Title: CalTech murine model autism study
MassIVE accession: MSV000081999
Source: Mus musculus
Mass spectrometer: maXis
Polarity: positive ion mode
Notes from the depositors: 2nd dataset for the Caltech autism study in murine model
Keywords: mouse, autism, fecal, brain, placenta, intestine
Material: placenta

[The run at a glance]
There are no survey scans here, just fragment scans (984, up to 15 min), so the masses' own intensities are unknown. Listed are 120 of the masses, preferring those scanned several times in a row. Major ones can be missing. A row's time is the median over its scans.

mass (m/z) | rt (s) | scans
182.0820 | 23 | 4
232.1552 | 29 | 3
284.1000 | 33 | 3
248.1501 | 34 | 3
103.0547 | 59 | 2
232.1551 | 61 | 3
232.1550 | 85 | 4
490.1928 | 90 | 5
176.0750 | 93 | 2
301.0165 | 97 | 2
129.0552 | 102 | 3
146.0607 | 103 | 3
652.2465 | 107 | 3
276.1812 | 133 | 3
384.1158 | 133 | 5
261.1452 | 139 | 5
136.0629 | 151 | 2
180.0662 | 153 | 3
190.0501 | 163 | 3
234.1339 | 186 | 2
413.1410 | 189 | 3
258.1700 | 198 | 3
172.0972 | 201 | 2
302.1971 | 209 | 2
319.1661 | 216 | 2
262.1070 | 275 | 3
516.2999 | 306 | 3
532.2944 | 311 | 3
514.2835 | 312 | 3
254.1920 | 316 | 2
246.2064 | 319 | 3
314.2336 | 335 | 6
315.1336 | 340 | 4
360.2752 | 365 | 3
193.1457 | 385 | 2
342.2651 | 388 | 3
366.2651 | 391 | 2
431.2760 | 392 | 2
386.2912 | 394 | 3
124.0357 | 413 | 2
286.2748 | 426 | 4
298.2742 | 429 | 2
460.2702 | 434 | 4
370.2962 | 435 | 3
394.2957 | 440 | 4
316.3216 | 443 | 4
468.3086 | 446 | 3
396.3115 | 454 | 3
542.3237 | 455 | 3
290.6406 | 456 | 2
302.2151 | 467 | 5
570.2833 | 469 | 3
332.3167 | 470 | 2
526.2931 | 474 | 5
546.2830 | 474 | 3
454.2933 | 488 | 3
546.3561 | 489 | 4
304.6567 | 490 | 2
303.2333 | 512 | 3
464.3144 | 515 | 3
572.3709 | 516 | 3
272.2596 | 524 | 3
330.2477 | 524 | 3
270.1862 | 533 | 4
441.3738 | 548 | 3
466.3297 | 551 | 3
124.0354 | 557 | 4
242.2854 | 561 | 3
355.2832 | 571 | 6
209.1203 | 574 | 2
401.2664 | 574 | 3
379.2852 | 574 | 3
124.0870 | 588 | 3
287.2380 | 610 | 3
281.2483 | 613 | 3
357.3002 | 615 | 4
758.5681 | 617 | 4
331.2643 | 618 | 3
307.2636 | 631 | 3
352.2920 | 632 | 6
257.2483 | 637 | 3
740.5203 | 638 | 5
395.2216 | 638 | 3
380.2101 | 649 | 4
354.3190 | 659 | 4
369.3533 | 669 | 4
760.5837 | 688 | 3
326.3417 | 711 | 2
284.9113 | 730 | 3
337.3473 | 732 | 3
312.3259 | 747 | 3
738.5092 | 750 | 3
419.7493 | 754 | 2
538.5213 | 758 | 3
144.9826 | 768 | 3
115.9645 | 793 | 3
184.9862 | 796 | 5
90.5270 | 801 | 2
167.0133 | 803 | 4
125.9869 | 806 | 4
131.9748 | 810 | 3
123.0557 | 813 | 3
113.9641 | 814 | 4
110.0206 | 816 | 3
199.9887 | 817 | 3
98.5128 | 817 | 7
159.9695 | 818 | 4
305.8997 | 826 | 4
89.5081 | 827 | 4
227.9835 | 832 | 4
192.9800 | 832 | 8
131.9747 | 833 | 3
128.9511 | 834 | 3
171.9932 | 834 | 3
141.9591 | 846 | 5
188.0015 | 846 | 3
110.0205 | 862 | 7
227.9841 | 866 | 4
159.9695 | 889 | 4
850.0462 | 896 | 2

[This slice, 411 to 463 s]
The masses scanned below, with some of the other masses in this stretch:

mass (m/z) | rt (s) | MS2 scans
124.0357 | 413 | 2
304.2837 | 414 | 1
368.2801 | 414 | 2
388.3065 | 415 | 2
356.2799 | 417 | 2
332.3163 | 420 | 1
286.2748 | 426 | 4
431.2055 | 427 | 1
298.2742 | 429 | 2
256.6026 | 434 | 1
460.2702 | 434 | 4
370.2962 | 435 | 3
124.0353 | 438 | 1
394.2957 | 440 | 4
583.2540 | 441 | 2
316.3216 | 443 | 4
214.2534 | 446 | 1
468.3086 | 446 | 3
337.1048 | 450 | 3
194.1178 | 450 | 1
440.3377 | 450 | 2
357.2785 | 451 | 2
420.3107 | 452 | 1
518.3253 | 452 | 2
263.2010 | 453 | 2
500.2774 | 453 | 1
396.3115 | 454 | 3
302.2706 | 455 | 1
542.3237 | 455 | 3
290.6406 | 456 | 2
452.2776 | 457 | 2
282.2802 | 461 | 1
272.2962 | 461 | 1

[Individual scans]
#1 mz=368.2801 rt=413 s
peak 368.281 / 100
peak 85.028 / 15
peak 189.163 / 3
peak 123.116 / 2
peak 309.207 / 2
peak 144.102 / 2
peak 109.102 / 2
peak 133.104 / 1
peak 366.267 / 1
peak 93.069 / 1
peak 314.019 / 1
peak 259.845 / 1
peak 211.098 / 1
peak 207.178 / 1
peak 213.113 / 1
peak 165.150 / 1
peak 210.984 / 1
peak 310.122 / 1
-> [M+H]+ of CAR 14:2, C21H37NO4 (rule-based lipid annotation). The chain is known only by its carbons and double bonds.
Fragment ions:
- 93.069 C7H9+
- 109.102 C8H13+
- 144.102 C7H14NO2+
- 211.098 C11H15O4+
- 309.207 C18H29O4+ (loss of C3H9N)
- 368.281 C21H38NO4+ precursor

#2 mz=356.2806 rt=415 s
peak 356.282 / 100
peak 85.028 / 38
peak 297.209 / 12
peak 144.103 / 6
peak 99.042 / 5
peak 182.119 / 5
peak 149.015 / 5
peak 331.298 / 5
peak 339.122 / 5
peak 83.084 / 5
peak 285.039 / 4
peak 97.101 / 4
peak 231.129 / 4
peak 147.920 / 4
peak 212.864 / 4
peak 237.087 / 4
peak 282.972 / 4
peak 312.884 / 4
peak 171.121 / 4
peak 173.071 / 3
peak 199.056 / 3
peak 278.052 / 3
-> Lipid: CAR 13:1 (C20H37NO4, [M+H]+).
Fragment ions:
- 85.028 C4H5O2+
- 97.101 C7H13+
- 144.103 C7H14NO2+
- 182.119 C10H16NO2+
- 356.282 C20H38NO4+ precursor

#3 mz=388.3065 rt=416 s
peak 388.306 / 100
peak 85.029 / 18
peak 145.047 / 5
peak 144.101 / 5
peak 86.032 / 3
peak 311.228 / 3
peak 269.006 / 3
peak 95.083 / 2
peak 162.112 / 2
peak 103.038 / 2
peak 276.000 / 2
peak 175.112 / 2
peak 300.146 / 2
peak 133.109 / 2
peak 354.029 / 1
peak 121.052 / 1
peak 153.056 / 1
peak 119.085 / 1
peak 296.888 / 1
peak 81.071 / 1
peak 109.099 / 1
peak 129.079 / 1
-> acylcarnitine; CAR 14:0;O; C21H41NO5; [M+H]+.
Fragment ions:
- 81.071 C6H9+
- 85.029 C4H5O2+
- 162.112 C7H16NO3+
- 175.112 C12H15O+
- 388.306 C21H42NO5+ precursor

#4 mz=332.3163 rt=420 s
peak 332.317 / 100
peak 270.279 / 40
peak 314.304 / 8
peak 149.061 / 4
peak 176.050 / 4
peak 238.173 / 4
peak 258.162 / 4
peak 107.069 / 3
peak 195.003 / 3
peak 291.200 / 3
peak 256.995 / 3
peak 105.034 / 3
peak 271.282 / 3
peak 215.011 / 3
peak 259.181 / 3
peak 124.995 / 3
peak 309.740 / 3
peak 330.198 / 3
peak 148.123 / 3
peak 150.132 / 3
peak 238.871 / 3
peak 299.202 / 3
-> Ion formula C19H42NO3+; adduct and structure open. Confidence 0.92.
Fragment ions:
- 270.279 C17H36NO+ (loss of C2H6O2)
- 332.317 C19H42NO3+ precursor

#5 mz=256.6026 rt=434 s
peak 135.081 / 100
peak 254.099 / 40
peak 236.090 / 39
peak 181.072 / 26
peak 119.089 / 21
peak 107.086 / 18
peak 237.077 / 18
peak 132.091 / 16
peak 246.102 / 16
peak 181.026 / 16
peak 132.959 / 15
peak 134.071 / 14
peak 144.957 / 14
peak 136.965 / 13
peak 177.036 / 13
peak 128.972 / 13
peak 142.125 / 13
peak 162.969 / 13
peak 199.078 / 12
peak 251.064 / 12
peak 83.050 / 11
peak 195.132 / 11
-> Unassigned.

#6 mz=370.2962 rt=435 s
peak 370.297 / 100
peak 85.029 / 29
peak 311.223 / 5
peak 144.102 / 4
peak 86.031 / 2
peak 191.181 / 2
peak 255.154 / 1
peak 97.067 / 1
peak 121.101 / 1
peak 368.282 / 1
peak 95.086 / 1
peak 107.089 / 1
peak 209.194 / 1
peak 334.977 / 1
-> CAR 14:1, C21H39NO4, [M+H]+; acylcarnitine by its class-specific fragments.
Fragment ions:
- 85.029 C4H5O2+
- 144.102 C7H14NO2+
- 191.181 C14H23+
- 311.223 C18H31O4+ (loss of C3H9N)
- 370.297 C21H40NO4+ precursor

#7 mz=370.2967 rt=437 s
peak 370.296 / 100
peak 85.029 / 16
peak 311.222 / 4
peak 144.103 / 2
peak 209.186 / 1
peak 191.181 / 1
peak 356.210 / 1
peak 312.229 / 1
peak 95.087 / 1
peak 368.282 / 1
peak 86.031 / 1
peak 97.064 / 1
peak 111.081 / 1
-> Level 3: CAR 14:1 | C21H39NO4 | [M+H]+.
Fragment ions:
- 85.029 C4H5O2+
- 144.103 C7H14NO2+
- 191.181 C14H23+
- 311.222 C18H31O4+ (loss of C3H9N)
- 370.296 C21H40NO4+ precursor

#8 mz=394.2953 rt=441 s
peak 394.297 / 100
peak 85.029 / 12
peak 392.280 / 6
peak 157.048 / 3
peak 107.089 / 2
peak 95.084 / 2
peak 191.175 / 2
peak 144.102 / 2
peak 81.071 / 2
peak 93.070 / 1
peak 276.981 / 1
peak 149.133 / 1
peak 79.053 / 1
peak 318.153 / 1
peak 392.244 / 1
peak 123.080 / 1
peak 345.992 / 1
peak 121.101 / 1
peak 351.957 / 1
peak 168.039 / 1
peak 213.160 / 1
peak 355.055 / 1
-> Ion formula C23H40NO4+; adduct and structure open. Confidence 0.91.
Fragment ions:
- 81.071 C6H9+
- 85.029 C4H5O2+
- 93.070 C7H9+
- 121.101 C9H13+
- 144.102 C7H14NO2+
- 149.133 C11H17+
- 394.297 C23H40NO4+ precursor

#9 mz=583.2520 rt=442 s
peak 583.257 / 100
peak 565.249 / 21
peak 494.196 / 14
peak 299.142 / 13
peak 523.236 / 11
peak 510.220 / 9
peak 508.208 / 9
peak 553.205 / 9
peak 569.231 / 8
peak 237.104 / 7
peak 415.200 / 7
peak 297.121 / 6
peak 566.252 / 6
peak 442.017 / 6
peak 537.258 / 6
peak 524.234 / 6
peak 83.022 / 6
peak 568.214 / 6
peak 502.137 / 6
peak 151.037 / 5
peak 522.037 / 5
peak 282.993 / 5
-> Tentative composition C30H40NaO10+.

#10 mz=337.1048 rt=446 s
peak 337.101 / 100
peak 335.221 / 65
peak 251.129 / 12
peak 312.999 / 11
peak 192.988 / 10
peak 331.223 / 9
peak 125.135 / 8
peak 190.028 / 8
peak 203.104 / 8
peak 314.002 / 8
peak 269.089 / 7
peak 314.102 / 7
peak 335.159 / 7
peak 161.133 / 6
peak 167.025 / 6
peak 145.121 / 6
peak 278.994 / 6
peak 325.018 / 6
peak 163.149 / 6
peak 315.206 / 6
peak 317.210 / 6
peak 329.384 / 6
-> Unassigned.

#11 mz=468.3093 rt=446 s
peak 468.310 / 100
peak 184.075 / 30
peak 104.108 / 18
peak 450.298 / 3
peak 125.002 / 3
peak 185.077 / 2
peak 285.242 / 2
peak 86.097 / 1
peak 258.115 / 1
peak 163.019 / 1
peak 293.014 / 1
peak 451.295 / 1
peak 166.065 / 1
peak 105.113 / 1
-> Fragments are those of a lysophosphatidylcholine. Mass fits LPC 14:0, C22H46NO7P, as [M+H]+. Branching and the place of the chain on the backbone are not determined.
Fragment ions:
- 104.108 C5H14NO+
- 184.075 C5H15NO4P+
- 450.298 C22H45NO6P+ (loss of H2O)
- 468.310 C22H47NO7P+ precursor

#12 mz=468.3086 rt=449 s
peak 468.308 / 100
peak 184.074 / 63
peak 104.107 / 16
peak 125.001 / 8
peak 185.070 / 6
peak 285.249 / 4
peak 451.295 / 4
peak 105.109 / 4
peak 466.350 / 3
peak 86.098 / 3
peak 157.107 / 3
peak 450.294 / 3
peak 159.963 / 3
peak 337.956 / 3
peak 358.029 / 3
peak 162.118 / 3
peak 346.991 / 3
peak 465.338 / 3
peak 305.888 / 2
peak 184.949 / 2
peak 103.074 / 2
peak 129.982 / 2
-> LPC 14:0, C22H46NO7P, [M+H]+; lysophosphatidylcholine by its class-specific fragments.
Fragment ions:
- 104.107 C5H14NO+
- 125.001 C2H6O4P+
- 184.074 C5H15NO4P+
- 468.308 C22H47NO7P+ precursor

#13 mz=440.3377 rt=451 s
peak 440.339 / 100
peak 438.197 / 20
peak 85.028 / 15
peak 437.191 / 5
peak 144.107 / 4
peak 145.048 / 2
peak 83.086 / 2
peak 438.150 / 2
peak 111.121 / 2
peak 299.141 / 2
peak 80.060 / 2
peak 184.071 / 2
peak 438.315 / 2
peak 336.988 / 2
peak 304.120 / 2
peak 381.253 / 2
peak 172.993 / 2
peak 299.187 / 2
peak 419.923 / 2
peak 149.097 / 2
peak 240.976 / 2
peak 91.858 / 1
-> Tentative composition C25H46NO5+.

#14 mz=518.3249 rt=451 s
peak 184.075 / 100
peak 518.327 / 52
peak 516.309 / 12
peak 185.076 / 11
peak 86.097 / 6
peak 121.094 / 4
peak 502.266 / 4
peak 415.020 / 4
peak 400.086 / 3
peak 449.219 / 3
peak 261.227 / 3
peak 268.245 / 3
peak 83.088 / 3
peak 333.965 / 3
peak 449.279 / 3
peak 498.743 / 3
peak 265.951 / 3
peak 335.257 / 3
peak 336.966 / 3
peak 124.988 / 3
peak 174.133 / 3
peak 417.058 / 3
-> Tentatively the lipid LPC 18:3 (C26H48NO7P, [M+H]+). Confidence 0.58.
Fragment ions:
- 86.097 C5H12N+
- 184.075 C5H15NO4P+
- 518.327 C26H49NO7P+ precursor

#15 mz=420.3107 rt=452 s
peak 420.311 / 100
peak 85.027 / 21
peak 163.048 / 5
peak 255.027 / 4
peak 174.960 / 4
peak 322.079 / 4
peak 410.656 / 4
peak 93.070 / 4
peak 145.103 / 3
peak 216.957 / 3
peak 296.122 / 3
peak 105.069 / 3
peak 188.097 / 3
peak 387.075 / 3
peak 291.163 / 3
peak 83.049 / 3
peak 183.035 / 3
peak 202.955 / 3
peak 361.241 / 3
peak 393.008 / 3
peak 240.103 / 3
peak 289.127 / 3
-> Tentative composition C25H42NO4+.

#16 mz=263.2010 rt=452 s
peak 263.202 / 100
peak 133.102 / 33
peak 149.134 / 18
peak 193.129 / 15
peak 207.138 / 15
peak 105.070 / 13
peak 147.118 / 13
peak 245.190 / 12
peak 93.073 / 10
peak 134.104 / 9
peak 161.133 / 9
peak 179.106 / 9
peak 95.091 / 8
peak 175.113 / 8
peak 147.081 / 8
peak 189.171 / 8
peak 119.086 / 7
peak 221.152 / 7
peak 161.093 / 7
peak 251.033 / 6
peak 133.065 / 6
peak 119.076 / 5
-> Ion formula C17H27O2+; adduct and structure open. Confidence 1.00.
Fragment ions:
- 105.070 C8H9+
- 119.086 C9H11+
- 133.065 C9H9O+
- 133.102 C10H13+
- 147.081 C10H11O+
- 147.118 C11H15+
- 149.134 C11H17+
- 161.133 C12H17+
- 175.113 C12H15O+ (loss of C5H12O)
- 207.138 C13H19O2+ (loss of C4H8)
- 245.190 C17H25O+ (loss of H2O)
- 263.202 C17H27O2+ precursor

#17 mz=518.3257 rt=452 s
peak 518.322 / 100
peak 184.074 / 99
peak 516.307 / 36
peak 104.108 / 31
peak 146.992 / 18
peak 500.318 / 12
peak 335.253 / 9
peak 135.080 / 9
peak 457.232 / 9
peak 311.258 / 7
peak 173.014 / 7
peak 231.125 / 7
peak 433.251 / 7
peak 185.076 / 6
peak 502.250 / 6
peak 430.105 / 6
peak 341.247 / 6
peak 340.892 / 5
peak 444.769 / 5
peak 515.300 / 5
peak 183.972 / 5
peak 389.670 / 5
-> Level 3: LPC 18:3 | C26H48NO7P | [M+H]+.
Fragment ions:
- 104.108 C5H14NO+
- 184.074 C5H15NO4P+
- 311.258 C19H35O3+
- 433.251 C25H38O4P+
- 500.318 C26H47NO6P+ (loss of H2O)
- 518.322 C26H49NO7P+ precursor

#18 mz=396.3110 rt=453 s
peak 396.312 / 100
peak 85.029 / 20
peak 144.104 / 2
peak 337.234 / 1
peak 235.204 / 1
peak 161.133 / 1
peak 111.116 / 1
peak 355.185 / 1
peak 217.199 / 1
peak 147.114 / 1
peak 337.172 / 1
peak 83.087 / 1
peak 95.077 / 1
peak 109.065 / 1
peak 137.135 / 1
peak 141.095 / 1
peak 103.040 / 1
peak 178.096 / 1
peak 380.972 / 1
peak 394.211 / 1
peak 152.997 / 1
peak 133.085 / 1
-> Tentative composition C23H42NO4+. This ion alone may not settle the call. Confidence 0.54.
Fragment ions:
- 83.087 C6H11+
- 85.029 C4H5O2+
- 161.133 C12H17+
- 396.312 C23H42NO4+ precursor

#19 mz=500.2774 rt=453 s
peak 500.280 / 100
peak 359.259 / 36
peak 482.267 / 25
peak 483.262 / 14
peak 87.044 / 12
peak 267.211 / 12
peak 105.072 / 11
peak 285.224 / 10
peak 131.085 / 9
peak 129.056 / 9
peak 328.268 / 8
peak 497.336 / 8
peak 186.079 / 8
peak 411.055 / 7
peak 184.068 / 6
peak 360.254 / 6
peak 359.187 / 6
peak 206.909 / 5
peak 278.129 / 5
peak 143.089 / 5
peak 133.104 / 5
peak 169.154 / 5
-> Tentative composition C25H43NO7P+.

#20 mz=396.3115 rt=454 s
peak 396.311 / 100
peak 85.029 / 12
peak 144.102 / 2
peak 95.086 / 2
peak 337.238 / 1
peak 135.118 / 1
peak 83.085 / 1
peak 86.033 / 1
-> Fragments are those of a acylcarnitine. Mass fits CAR 16:2, C23H41NO4, as [M+H]+.
Fragment ions:
- 83.085 C6H11+
- 85.029 C4H5O2+
- 95.086 C7H11+
- 135.118 C10H15+
- 144.102 C7H14NO2+
- 337.238 C20H33O4+ (loss of C3H9N)
- 396.311 C23H42NO4+ precursor

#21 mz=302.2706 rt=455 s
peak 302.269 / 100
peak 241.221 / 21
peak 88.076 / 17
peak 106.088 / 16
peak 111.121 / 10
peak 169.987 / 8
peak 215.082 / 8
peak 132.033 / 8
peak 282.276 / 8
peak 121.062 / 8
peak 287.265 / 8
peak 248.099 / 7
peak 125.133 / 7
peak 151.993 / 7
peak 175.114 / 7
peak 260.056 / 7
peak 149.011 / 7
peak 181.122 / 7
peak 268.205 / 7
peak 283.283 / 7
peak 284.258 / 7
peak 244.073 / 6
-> Ion formula C17H36NO3+; adduct and structure open. A better scan would help confirm this.

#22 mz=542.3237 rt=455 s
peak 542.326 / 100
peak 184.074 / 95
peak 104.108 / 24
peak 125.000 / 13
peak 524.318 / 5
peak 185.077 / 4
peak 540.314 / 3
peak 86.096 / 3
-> [M+H]+ of LPC 20:5, C28H48NO7P (rule-based lipid annotation). Double-bond position and branching are not determined.
Fragment ions:
- 104.108 C5H14NO+
- 125.000 C2H6O4P+
- 184.074 C5H15NO4P+
- 524.318 C28H47NO6P+ (loss of H2O)
- 542.326 C28H49NO7P+ precursor

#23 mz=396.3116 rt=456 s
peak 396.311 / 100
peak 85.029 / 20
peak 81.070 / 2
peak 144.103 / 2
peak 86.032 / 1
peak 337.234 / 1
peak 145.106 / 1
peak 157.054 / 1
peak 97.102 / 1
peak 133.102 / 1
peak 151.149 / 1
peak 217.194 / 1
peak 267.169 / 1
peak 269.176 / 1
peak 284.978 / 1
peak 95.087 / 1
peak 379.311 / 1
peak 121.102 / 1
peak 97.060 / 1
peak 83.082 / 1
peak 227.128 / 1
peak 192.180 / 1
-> Ion formula C23H42NO4+; adduct and structure open. Confidence 1.00.
Fragment ions:
- 81.070 C6H9+
- 85.029 C4H5O2+
- 97.102 C7H13+
- 133.102 C10H13+
- 144.103 C7H14NO2+
- 151.149 C11H19+
- 396.311 C23H42NO4+ precursor

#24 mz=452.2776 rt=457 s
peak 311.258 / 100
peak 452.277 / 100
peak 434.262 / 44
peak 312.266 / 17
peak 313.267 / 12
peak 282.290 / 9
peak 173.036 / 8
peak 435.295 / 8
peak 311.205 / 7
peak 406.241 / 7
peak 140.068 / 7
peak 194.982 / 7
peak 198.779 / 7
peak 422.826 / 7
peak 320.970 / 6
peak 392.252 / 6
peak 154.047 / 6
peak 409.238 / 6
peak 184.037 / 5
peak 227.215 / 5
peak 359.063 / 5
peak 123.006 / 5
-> Tentative composition C21H43NO7P+. Confidence 0.74. Class: Glycerophospholipids.
Fragment ions:
- 173.036 C7H10O3P+
- 184.037 C4H11NO5P+
- 311.258 C19H35O3+
- 409.238 C19H38O7P+ (loss of C2H5N)
- 452.277 C21H43NO7P+ precursor

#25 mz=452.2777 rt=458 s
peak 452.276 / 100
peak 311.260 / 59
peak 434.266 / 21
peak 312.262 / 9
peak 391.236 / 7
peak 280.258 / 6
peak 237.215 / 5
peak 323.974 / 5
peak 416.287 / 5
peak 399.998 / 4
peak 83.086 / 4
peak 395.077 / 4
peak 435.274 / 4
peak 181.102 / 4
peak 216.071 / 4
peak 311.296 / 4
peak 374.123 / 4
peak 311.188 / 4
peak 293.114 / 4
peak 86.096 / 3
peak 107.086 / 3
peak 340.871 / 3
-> Fragments are those of a lysophosphatidylethanolamine. Mass fits LPE 16:1, C21H42NO7P, as [M+H]+. Double-bond position and branching are not determined.
Fragment ions:
- 83.086 C6H11+
- 107.086 C8H11+
- 181.102 C14H13+
- 311.260 C19H35O3+
- 311.296 C20H39O2+
- 434.266 C21H41NO6P+ (loss of H2O)
- 452.276 C21H43NO7P+ precursor

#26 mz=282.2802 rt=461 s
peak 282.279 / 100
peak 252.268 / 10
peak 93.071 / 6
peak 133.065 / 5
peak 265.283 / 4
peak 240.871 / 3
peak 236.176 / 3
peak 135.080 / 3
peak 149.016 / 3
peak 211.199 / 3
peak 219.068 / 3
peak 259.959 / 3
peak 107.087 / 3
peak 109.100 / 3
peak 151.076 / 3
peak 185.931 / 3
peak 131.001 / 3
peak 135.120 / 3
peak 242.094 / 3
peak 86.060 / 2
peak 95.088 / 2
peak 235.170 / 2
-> Tentative composition C18H36NO+.

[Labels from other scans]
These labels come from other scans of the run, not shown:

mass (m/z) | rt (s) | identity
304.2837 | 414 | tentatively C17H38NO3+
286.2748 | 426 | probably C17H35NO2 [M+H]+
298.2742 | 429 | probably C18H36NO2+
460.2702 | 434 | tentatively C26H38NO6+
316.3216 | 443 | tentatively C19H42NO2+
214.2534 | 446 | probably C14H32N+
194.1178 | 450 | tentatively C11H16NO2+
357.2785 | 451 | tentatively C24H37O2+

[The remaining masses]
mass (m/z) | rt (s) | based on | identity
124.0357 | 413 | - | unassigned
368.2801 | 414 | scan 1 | CAR 14:2, C21H37NO4 [M+H]+
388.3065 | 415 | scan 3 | CAR 14:0;O, C21H41NO5 [M+H]+
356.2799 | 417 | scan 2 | CAR 13:1, C20H37NO4 [M+H]+
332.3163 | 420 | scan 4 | C19H42NO3+
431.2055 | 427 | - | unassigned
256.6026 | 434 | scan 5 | unassigned
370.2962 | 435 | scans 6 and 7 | CAR 14:1, C21H39NO4 [M+H]+
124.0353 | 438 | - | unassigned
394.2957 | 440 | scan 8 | C23H40NO4+
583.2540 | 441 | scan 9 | tentatively C30H40NaO10+
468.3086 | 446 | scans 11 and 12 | LPC 14:0, C22H46NO7P [M+H]+
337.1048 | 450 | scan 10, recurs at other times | unassigned (perhaps background, or a peak's tail)
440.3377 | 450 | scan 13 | tentatively C25H46NO5+
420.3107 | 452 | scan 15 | tentatively C25H42NO4+
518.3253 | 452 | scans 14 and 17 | LPC 18:3, C26H48NO7P [M+H]+
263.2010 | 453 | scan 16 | C17H27O2+
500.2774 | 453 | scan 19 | tentatively C25H43NO7P+
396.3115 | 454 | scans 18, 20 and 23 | CAR 16:2, C23H41NO4 [M+H]+
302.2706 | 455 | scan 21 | probably C17H36NO3+
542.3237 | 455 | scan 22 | LPC 20:5, C28H48NO7P [M+H]+
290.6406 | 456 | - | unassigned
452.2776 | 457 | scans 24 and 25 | LPE 16:1, C21H42NO7P [M+H]+
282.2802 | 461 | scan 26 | tentatively C18H36NO+
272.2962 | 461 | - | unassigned